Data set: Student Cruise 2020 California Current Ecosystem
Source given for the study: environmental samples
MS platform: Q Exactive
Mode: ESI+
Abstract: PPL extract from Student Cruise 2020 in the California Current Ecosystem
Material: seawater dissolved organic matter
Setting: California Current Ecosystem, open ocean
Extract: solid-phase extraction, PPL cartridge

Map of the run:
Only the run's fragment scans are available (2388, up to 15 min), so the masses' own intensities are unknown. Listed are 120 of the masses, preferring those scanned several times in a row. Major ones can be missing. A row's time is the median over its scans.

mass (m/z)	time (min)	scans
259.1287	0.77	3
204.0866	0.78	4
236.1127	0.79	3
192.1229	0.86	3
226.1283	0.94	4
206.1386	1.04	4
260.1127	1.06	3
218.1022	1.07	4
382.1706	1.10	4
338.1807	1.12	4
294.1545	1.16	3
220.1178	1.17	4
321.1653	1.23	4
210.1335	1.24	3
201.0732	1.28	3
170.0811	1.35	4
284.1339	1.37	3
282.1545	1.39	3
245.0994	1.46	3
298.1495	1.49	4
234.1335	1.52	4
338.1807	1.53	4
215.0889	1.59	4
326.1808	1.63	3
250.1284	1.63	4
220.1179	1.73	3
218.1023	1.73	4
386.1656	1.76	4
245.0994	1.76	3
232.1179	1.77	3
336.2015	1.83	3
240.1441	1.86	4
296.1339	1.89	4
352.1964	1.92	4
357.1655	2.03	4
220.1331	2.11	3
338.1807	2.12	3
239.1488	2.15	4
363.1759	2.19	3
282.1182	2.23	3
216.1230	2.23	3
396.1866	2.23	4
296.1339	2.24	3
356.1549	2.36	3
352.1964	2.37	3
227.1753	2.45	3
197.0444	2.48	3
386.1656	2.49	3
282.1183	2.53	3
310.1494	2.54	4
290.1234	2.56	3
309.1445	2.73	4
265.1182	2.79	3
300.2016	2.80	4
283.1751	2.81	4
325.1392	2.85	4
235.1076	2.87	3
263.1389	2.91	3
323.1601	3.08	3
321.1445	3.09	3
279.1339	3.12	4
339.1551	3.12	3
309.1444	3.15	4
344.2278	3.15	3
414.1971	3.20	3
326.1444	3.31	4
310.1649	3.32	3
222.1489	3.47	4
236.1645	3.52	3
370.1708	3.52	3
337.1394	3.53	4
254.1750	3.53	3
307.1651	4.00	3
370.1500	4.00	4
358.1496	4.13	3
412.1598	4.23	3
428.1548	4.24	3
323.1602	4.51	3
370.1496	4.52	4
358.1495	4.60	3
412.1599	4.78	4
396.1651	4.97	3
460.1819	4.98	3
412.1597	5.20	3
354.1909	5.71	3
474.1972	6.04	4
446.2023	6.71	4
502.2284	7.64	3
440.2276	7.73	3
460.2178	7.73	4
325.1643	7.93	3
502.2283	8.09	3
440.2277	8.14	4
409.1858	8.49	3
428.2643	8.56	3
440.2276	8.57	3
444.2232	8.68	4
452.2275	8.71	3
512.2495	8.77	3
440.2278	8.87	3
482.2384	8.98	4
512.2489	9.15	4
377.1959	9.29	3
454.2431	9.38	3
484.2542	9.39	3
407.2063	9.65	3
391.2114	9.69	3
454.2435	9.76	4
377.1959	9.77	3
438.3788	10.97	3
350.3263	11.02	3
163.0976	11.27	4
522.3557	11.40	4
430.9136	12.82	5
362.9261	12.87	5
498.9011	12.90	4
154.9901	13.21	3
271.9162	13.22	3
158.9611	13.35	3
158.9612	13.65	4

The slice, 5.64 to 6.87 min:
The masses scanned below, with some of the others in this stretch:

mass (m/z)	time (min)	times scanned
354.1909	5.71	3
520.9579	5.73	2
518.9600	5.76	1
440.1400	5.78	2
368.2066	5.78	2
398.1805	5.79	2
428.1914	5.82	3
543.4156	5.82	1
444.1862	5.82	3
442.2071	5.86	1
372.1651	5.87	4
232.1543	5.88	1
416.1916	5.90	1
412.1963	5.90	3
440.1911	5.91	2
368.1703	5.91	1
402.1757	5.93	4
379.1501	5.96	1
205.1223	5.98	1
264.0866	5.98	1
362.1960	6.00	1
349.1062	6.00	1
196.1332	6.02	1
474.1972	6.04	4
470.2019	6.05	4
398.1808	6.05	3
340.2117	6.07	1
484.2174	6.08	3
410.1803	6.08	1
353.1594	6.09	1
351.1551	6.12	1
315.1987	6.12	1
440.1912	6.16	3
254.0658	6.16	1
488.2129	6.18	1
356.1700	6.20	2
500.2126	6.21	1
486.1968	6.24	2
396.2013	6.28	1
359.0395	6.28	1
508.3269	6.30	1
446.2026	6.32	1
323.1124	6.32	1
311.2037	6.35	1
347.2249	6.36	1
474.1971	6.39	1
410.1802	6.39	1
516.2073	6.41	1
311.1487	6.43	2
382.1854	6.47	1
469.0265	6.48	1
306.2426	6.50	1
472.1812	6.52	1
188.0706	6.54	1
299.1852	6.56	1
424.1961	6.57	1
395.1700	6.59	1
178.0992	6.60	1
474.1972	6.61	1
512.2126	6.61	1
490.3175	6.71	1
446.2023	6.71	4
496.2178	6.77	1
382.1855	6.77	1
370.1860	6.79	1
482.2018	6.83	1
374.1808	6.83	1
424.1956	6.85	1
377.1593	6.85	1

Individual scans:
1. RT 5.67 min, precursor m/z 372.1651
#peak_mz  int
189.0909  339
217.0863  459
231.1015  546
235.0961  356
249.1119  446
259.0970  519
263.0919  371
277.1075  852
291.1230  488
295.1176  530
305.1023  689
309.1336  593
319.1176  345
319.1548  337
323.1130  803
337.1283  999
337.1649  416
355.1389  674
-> The ion is C17H26NO8+. Estimated probability 1.00.
Fragment ions:
355.1389 C17H23O8+ (NH3 lost)
337.1283 C17H21O7+ (H2O + NH3 lost)
323.1130 C16H19O7+
319.1176 C17H19O6+ (2 H2O + NH3 lost)
309.1336 C16H21O6+ (CH5NO2 lost)
305.1023 C16H17O6+
295.1176 C15H19O6+ (C2H7NO2 lost)
291.1230 C16H19O5+
277.1075 C15H17O5+
263.0919 C14H15O5+
259.0970 C15H15O4+
249.1119 C14H17O4+
231.1015 C14H15O3+
189.0909 C12H13O2+

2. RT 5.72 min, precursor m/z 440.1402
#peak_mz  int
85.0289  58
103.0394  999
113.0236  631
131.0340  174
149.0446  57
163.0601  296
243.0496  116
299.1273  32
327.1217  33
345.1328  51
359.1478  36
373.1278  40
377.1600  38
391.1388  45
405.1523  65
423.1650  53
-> Ion C16H26NO13+, likely [M+NH4]+ of C16H22O13; structure open. Estimated probability 0.90.
Fragment ions:
163.0601 C6H11O5+
149.0446 C5H9O5+
131.0340 C5H7O4+
113.0236 C5H5O3+
103.0394 C4H7O3+
85.0289 C4H5O2+

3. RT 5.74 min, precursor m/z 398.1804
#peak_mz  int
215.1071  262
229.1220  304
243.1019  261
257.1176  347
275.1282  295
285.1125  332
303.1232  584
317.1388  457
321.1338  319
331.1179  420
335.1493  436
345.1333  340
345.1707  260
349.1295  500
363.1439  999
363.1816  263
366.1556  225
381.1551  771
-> The ion is C19H28NO8+. Estimated probability 1.00.
Fragment ions:
381.1551 C19H25O8+ (NH3 lost)
366.1556 C18H24NO7+ (CH4O lost)
363.1439 C19H23O7+ (H2O + NH3 lost)
349.1295 C18H21O7+
345.1333 C19H21O6+ (2 H2O + NH3 lost)
335.1493 C18H23O6+ (CH5NO2 lost)
331.1179 C18H19O6+
321.1338 C17H21O6+ (C2H7NO2 lost)
317.1388 C18H21O5+
303.1232 C17H19O5+
285.1125 C17H17O4+
275.1282 C16H19O4+
257.1176 C16H17O3+
229.1220 C15H17O2+
215.1071 C14H15O2+

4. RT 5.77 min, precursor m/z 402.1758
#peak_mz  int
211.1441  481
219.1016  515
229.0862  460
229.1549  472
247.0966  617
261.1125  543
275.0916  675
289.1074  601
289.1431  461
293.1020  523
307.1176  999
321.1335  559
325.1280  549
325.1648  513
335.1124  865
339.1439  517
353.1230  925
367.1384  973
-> Ion C18H28NO9+, likely [M+NH4]+ of C18H24O9; structure open. Estimated probability 0.94.
Fragment ions:
339.1439 C17H23O7+ (CH5NO2 lost)
325.1648 C17H25O6+ (CH3NO3 lost)
321.1335 C17H21O6+
307.1176 C16H19O6+
293.1020 C15H17O6+
289.1074 C16H17O5+
275.0916 C15H15O5+
261.1125 C15H17O4+
219.1016 C13H15O3+

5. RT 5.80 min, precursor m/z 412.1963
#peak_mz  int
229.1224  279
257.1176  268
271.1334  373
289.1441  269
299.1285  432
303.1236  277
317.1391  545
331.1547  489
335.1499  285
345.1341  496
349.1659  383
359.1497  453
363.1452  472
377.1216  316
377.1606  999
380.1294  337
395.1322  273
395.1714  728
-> Ion C20H30NO8+, likely [M+NH4]+ of C20H26O8; structure open. Estimated probability 0.99.
Fragment ions:
395.1714 C20H27O8+ (NH3 lost)
377.1606 C20H25O7+ (H2O + NH3 lost)
363.1452 C19H23O7+
359.1497 C20H23O6+ (2 H2O + NH3 lost)
349.1659 C19H25O6+ (CH5NO2 lost)
345.1341 C19H21O6+
335.1499 C18H23O6+ (C2H7NO2 lost)
331.1547 C19H23O5+
317.1391 C18H21O5+
303.1236 C17H19O5+
299.1285 C18H19O4+
289.1441 C17H21O4+
271.1334 C17H19O3+
229.1224 C15H17O2+

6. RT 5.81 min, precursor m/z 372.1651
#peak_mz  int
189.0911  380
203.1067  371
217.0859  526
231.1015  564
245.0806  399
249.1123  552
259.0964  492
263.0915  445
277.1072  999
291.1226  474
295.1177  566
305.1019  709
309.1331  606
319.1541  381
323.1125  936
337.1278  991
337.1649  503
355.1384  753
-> The ion is C17H26NO8+. Estimated probability 1.00.
Fragment ions:
323.1125 C16H19O7+
305.1019 C16H17O6+
295.1177 C15H19O6+ (C2H7NO2 lost)
291.1226 C16H19O5+
277.1072 C15H17O5+
263.0915 C14H15O5+
259.0964 C15H15O4+
249.1123 C14H17O4+
245.0806 C14H13O4+
231.1015 C14H15O3+
203.1067 C13H15O2+
189.0911 C12H13O2+

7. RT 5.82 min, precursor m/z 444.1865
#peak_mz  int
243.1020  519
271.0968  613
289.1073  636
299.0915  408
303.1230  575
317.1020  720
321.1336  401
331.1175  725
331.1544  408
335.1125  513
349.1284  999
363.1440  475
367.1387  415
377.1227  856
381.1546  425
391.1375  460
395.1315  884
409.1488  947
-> Ion C20H30NO10+, likely [M+NH4]+ of C20H26O10; structure open. Estimated probability 0.99.
Fragment ions:
381.1546 C19H25O8+ (CH5NO2 lost)
367.1387 C18H23O8+ (C2H7NO2 lost)
363.1440 C19H23O7+
349.1284 C18H21O7+
335.1125 C17H19O7+
331.1544 C19H23O5+
321.1336 C17H21O6+
317.1020 C17H17O6+
303.1230 C17H19O5+
299.0915 C17H15O5+
243.1020 C15H15O3+

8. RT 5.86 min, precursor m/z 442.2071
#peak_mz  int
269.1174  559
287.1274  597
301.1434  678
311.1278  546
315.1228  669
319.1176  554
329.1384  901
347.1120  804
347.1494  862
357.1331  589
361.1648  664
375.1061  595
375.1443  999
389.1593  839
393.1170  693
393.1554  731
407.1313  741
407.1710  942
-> Ion C21H32NO9+, likely [M+NH4]+ of C21H28O9; structure open. Estimated probability 0.99.
Fragment ions:
407.1710 C21H27O8+ (H2O + NH3 lost)
393.1554 C20H25O8+
375.1443 C20H23O7+
361.1648 C20H25O6+
347.1494 C19H23O6+
329.1384 C19H21O5+
315.1228 C18H19O5+
311.1278 C19H19O4+
301.1434 C18H21O4+

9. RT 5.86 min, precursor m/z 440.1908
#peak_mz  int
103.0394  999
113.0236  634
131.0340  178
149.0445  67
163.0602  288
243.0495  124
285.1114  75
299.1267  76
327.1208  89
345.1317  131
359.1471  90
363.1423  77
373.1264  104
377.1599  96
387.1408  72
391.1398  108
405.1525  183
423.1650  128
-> Ion C21H30NO9+, likely [M+NH4]+ of C21H26O9; structure open. Estimated probability 0.94.
Fragment ions:
423.1650 C21H27O9+ (NH3 lost)
391.1398 C20H23O8+
377.1599 C20H25O7+ (CH5NO2 lost)
163.0602 C6H11O5+
149.0445 C5H9O5+
131.0340 C5H7O4+
113.0236 C5H5O3+
103.0394 C4H7O3+

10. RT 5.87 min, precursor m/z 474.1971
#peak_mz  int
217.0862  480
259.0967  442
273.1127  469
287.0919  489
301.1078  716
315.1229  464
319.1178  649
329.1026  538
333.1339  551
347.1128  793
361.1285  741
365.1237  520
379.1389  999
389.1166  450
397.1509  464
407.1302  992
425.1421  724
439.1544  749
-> The ion is C21H32NO11+. Estimated probability 0.97.
Fragment ions:
397.1509 C19H25O9+ (C2H7NO2 lost)
379.1389 C19H23O8+
365.1237 C18H21O8+
361.1285 C19H21O7+
347.1128 C18H19O7+
333.1339 C18H21O6+
329.1026 C18H17O6+
315.1229 C18H19O5+
259.0967 C15H15O4+
217.0862 C13H13O3+

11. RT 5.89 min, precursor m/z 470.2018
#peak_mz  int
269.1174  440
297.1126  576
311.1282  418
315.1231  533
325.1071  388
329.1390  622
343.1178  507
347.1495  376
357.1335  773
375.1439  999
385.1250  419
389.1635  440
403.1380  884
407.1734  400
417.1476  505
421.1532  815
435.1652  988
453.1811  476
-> Ion C22H32NO10+, likely [M+NH4]+ of C22H28O10; structure open. Estimated probability 0.98.
Fragment ions:
435.1652 C22H27O9+ (H2O + NH3 lost)
375.1439 C20H23O7+
357.1335 C20H21O6+
347.1495 C19H23O6+
343.1178 C19H19O6+
329.1390 C19H21O5+
325.1071 C19H17O5+
311.1282 C19H19O4+

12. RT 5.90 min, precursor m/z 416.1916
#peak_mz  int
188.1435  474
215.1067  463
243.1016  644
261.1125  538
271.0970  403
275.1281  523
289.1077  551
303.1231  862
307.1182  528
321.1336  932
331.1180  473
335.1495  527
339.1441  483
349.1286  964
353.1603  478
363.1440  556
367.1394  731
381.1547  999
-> The ion is C19H30NO9+. Estimated probability 1.00.
Fragment ions:
381.1547 C19H25O8+ (H2O + NH3 lost)
367.1394 C18H23O8+
363.1440 C19H23O7+ (2 H2O + NH3 lost)
353.1603 C18H25O7+ (CH5NO2 lost)
349.1286 C18H21O7+
339.1441 C17H23O7+ (C2H7NO2 lost)
335.1495 C18H23O6+
331.1180 C18H19O6+
321.1336 C17H21O6+
307.1182 C16H19O6+
303.1231 C17H19O5+
289.1077 C16H17O5+
275.1281 C16H19O4+
271.0970 C16H15O4+
215.1067 C14H15O2+
188.1435 C13H18N+

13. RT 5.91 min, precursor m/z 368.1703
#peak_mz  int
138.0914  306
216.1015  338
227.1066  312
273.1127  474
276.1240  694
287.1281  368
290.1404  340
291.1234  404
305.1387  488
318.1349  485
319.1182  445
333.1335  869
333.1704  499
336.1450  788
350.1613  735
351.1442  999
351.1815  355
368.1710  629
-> The ion is C18H26NO7+. Estimated probability 1.00.
Fragment ions:
368.1710 precursor
351.1442 C18H23O7+ (NH3 lost)
350.1613 C18H24NO6+ (H2O lost)
336.1450 C17H22NO6+ (CH4O lost)
333.1335 C18H21O6+ (H2O + NH3 lost)
319.1182 C17H19O6+
318.1349 C17H20NO5+
305.1387 C17H21O5+ (CH5NO2 lost)
291.1234 C16H19O5+ (C2H7NO2 lost)
290.1404 C16H20NO4+ (C2H6O3 lost)
287.1281 C17H19O4+
276.1240 C15H18NO4+ (C3H8O3 lost)
273.1127 C16H17O4+
227.1066 C15H15O2+

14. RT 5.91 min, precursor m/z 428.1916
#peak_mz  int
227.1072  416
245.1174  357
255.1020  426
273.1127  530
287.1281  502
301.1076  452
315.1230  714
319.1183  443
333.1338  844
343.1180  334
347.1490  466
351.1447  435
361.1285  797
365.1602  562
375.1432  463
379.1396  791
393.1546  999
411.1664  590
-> Ion C20H30NO9+, likely [M+NH4]+ of C20H26O9; structure open. Estimated probability 0.97.
Fragment ions:
411.1664 C20H27O9+ (NH3 lost)
393.1546 C20H25O8+ (H2O + NH3 lost)
379.1396 C19H23O8+
365.1602 C19H25O7+ (CH5NO2 lost)
361.1285 C19H21O7+
351.1447 C18H23O7+ (C2H7NO2 lost)
347.1490 C19H23O6+
343.1180 C19H19O6+
333.1338 C18H21O6+
319.1183 C17H19O6+
315.1230 C18H19O5+
301.1076 C17H17O5+
287.1281 C17H19O4+
245.1174 C15H17O3+
227.1072 C15H15O2+

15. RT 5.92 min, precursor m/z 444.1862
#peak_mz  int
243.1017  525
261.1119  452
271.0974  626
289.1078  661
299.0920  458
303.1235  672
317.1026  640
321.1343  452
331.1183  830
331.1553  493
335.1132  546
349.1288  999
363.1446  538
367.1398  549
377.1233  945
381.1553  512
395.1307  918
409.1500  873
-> Ion C20H30NO10+, likely [M+NH4]+ of C20H26O10; structure open. Estimated probability 0.99.
Fragment ions:
409.1500 C20H25O9+ (H2O + NH3 lost)
381.1553 C19H25O8+ (CH5NO2 lost)
377.1233 C19H21O8+
367.1398 C18H23O8+ (C2H7NO2 lost)
363.1446 C19H23O7+
349.1288 C18H21O7+
335.1132 C17H19O7+
331.1553 C19H23O5+
331.1183 C18H19O6+
321.1343 C17H21O6+
317.1026 C17H17O6+
303.1235 C17H19O5+
299.0920 C17H15O5+
261.1119 C15H17O4+
243.1017 C15H15O3+

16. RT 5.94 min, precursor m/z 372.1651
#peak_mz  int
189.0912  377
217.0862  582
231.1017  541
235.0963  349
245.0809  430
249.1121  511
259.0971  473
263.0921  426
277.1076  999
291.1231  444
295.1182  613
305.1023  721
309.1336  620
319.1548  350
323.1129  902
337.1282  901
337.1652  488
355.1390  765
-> The ion is C17H26NO8+. Estimated probability 1.00.
Fragment ions:
355.1390 C17H23O8+ (NH3 lost)
337.1282 C17H21O7+ (H2O + NH3 lost)
323.1129 C16H19O7+
309.1336 C16H21O6+ (CH5NO2 lost)
305.1023 C16H17O6+
295.1182 C15H19O6+ (C2H7NO2 lost)
291.1231 C16H19O5+
277.1076 C15H17O5+
263.0921 C14H15O5+
259.0971 C15H15O4+
249.1121 C14H17O4+
245.0809 C14H13O4+
235.0963 C13H15O4+
231.1017 C14H15O3+
189.0912 C12H13O2+

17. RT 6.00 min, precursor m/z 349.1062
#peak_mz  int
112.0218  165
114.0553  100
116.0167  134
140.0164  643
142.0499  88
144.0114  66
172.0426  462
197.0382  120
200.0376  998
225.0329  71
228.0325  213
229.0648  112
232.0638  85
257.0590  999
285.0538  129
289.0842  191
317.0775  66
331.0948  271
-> Fragments with one fitting formula: 142.0499 C6H8NO3+, 114.0553 C5H8NO2+.

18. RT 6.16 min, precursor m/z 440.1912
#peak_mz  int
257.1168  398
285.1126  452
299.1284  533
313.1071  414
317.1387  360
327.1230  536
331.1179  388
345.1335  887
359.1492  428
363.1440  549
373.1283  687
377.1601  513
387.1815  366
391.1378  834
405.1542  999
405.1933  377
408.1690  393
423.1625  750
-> Ion C21H30NO9+, likely [M+NH4]+ of C21H26O9; structure open. Estimated probability 0.97.
Fragment ions:
377.1601 C20H25O7+ (CH5NO2 lost)
373.1283 C20H21O7+
363.1440 C19H23O7+ (C2H7NO2 lost)
359.1492 C20H23O6+
345.1335 C19H21O6+
331.1179 C18H19O6+
327.1230 C19H19O5+
317.1387 C18H21O5+
313.1071 C18H17O5+
299.1284 C18H19O4+

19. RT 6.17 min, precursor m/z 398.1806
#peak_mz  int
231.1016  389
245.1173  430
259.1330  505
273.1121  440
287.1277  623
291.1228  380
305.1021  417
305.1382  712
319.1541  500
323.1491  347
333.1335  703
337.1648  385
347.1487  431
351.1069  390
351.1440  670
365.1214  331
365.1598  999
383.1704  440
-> Ion C19H28NO8+, likely [M+NH4]+ of C19H24O8; structure open. Estimated probability 0.83.
Fragment ions:
351.1440 C18H23O7+ (CH5NO lost)
337.1648 C18H25O6+ (CH3NO2 lost)
333.1335 C18H21O6+
323.1491 C17H23O6+ (C2H5NO2 lost)
319.1541 C18H23O5+ (CH5NO3 lost)
305.1021 C16H17O6+
291.1228 C16H19O5+
287.1277 C17H19O4+
273.1121 C16H17O4+
259.1330 C16H19O3+
245.1173 C15H17O3+
231.1016 C14H15O3+

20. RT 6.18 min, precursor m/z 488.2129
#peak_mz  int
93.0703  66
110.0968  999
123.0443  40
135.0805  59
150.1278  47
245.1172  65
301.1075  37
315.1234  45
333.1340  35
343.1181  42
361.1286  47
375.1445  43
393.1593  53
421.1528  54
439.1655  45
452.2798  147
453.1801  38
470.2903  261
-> Best ion formula, uncertain: C22H34NO11+. Estimated probability 0.64.
Fragment ions:
375.1445 C20H23O7+
361.1286 C19H21O7+
343.1181 C19H19O6+
245.1172 C15H17O3+
150.1278 C10H16N+
135.0805 C9H11O+
93.0703 C7H9+

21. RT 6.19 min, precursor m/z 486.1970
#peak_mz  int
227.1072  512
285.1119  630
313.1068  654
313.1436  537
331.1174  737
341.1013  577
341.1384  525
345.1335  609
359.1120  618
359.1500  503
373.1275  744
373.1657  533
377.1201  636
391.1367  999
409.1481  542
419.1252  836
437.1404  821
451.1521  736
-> Best ion formula, uncertain: C22H32NO11+.

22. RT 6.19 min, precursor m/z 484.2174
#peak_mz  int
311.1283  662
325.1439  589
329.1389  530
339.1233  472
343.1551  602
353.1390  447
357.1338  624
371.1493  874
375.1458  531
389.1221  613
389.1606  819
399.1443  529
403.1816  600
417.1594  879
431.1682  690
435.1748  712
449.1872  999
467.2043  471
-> The ion is C23H34NO10+.

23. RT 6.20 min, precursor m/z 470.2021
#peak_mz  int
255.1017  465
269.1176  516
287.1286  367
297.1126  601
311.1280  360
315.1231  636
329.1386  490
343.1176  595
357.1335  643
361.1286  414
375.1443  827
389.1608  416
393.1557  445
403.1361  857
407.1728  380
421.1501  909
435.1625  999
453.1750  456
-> Ion C22H32NO10+, likely [M+NH4]+ of C22H28O10; structure open. Estimated probability 0.98.
Fragment ions:
421.1501 C21H25O9+
393.1557 C20H25O8+ (C2H7NO2 lost)
389.1608 C21H25O7+
375.1443 C20H23O7+
361.1286 C19H21O7+
357.1335 C20H21O6+
343.1176 C19H19O6+
329.1386 C19H21O5+
311.1280 C19H19O4+
287.1286 C17H19O4+
255.1017 C16H15O3+

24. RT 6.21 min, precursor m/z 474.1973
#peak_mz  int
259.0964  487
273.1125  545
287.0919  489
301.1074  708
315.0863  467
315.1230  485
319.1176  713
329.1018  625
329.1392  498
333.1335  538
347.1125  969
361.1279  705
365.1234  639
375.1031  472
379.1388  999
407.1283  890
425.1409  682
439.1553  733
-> Ion C21H32NO11+, likely [M+NH4]+ of C21H28O11; structure open.

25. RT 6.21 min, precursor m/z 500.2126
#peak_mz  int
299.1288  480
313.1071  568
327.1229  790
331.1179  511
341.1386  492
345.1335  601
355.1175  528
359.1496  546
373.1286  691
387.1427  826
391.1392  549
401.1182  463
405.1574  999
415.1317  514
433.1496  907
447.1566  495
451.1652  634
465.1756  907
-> Ion C23H34NO11+, likely [M+NH4]+ of C23H30O11; structure open.

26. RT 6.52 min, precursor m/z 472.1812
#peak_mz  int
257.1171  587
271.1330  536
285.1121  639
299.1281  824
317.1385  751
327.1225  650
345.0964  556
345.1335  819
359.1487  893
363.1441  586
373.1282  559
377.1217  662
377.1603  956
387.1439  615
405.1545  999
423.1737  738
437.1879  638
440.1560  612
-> Best ion formula, uncertain: C21H30NO11+.

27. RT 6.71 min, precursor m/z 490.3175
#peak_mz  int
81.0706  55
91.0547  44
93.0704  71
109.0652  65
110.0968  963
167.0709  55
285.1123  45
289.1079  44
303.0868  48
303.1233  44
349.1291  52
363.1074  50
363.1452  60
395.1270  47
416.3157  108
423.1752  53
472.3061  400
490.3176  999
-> Best ion formula, uncertain: C28H44NO6+. Estimated probability 0.62.
Fragment ions:
490.3176 precursor
472.3061 C28H42NO5+ (H2O lost)
303.1233 C17H19O5+
289.1079 C16H17O5+
167.0709 C9H11O3+
110.0968 C7H12N+
109.0652 C7H9O+
93.0704 C7H9+
91.0547 C7H7+
81.0706 C6H9+

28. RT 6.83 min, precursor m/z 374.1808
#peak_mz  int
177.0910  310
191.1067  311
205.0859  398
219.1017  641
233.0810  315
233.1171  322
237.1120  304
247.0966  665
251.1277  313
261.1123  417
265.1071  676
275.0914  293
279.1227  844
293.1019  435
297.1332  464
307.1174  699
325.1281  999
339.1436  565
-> Ion C17H28NO8+, likely [M+NH4]+ of C17H24O8; structure open. Estimated probability 0.98.
Fragment ions:
297.1332 C15H21O6+ (C2H7NO2 lost)
293.1019 C15H17O6+
279.1227 C15H19O5+
275.0914 C15H15O5+
265.1071 C14H17O5+
261.1123 C15H17O4+
251.1277 C14H19O4+
247.0966 C14H15O4+
237.1120 C13H17O4+
233.1171 C14H17O3+
205.0859 C12H13O3+
191.1067 C12H15O2+
177.0910 C11H13O2+

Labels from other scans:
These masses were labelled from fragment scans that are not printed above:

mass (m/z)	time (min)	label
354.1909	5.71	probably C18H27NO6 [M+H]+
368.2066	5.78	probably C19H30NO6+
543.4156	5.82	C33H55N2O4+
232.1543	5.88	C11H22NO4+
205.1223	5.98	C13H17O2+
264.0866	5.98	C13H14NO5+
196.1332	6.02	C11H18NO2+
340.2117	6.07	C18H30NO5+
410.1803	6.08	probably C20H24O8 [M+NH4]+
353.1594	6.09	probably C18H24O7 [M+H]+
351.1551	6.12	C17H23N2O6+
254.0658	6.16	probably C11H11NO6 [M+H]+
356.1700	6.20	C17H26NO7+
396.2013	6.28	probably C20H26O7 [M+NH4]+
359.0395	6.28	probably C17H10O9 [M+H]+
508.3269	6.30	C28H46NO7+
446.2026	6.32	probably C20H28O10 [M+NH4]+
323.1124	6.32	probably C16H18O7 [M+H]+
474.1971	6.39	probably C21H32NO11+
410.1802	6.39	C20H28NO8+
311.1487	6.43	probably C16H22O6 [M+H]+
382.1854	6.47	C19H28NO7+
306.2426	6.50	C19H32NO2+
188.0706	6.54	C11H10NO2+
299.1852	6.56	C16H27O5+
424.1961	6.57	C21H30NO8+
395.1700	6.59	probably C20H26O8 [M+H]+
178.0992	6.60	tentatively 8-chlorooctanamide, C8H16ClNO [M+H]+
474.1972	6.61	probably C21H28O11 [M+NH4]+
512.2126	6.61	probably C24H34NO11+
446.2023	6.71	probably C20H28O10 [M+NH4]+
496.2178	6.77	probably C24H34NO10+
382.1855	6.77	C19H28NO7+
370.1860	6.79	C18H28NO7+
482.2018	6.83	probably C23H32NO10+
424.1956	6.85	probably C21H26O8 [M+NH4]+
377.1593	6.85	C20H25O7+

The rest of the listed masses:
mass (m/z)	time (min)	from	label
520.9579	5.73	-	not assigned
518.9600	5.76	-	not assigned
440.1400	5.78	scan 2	probably C16H22O13 [M+NH4]+
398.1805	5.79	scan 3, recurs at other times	C19H28NO8+ (perhaps background, or a peak's tail)
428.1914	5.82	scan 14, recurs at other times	probably C20H26O9 [M+NH4]+ (perhaps background, or a peak's tail)
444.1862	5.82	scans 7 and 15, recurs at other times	probably C20H26O10 [M+NH4]+ (perhaps background, or a peak's tail)
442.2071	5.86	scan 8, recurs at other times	probably C21H28O9 [M+NH4]+ (perhaps background, or a peak's tail)
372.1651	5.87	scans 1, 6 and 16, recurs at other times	C17H26NO8+ (perhaps background, or a peak's tail)
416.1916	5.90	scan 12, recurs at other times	C19H30NO9+ (perhaps background, or a peak's tail)
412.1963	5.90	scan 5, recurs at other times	probably C20H26O8 [M+NH4]+ (perhaps background, or a peak's tail)
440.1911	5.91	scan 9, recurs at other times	probably C21H26O9 [M+NH4]+ (perhaps background, or a peak's tail)
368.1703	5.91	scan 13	C18H26NO7+
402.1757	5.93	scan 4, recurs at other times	probably C18H24O9 [M+NH4]+ (perhaps background, or a peak's tail)
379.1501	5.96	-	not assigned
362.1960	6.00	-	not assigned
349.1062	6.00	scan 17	not assigned
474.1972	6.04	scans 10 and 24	probably C21H28O11 [M+NH4]+
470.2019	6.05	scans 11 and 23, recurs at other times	probably C22H28O10 [M+NH4]+ (perhaps background, or a peak's tail)
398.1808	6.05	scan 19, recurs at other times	probably C19H24O8 [M+NH4]+ (perhaps background, or a peak's tail)
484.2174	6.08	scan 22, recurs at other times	probably C23H34NO10+ (perhaps background, or a peak's tail)
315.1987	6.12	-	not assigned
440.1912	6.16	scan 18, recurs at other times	probably C21H26O9 [M+NH4]+ (perhaps background, or a peak's tail)
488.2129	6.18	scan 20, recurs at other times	tentatively C22H34NO11+ (perhaps background, or a peak's tail)
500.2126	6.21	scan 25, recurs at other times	probably C23H30O11 [M+NH4]+ (perhaps background, or a peak's tail)
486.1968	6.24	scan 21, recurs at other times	tentatively C22H32NO11+ (perhaps background, or a peak's tail)
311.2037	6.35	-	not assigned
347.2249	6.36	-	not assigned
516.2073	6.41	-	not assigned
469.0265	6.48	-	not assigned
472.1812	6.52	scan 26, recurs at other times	tentatively C21H30NO11+ (perhaps background, or a peak's tail)
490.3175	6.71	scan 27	tentatively C28H44NO6+
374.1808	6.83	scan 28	probably C17H24O8 [M+NH4]+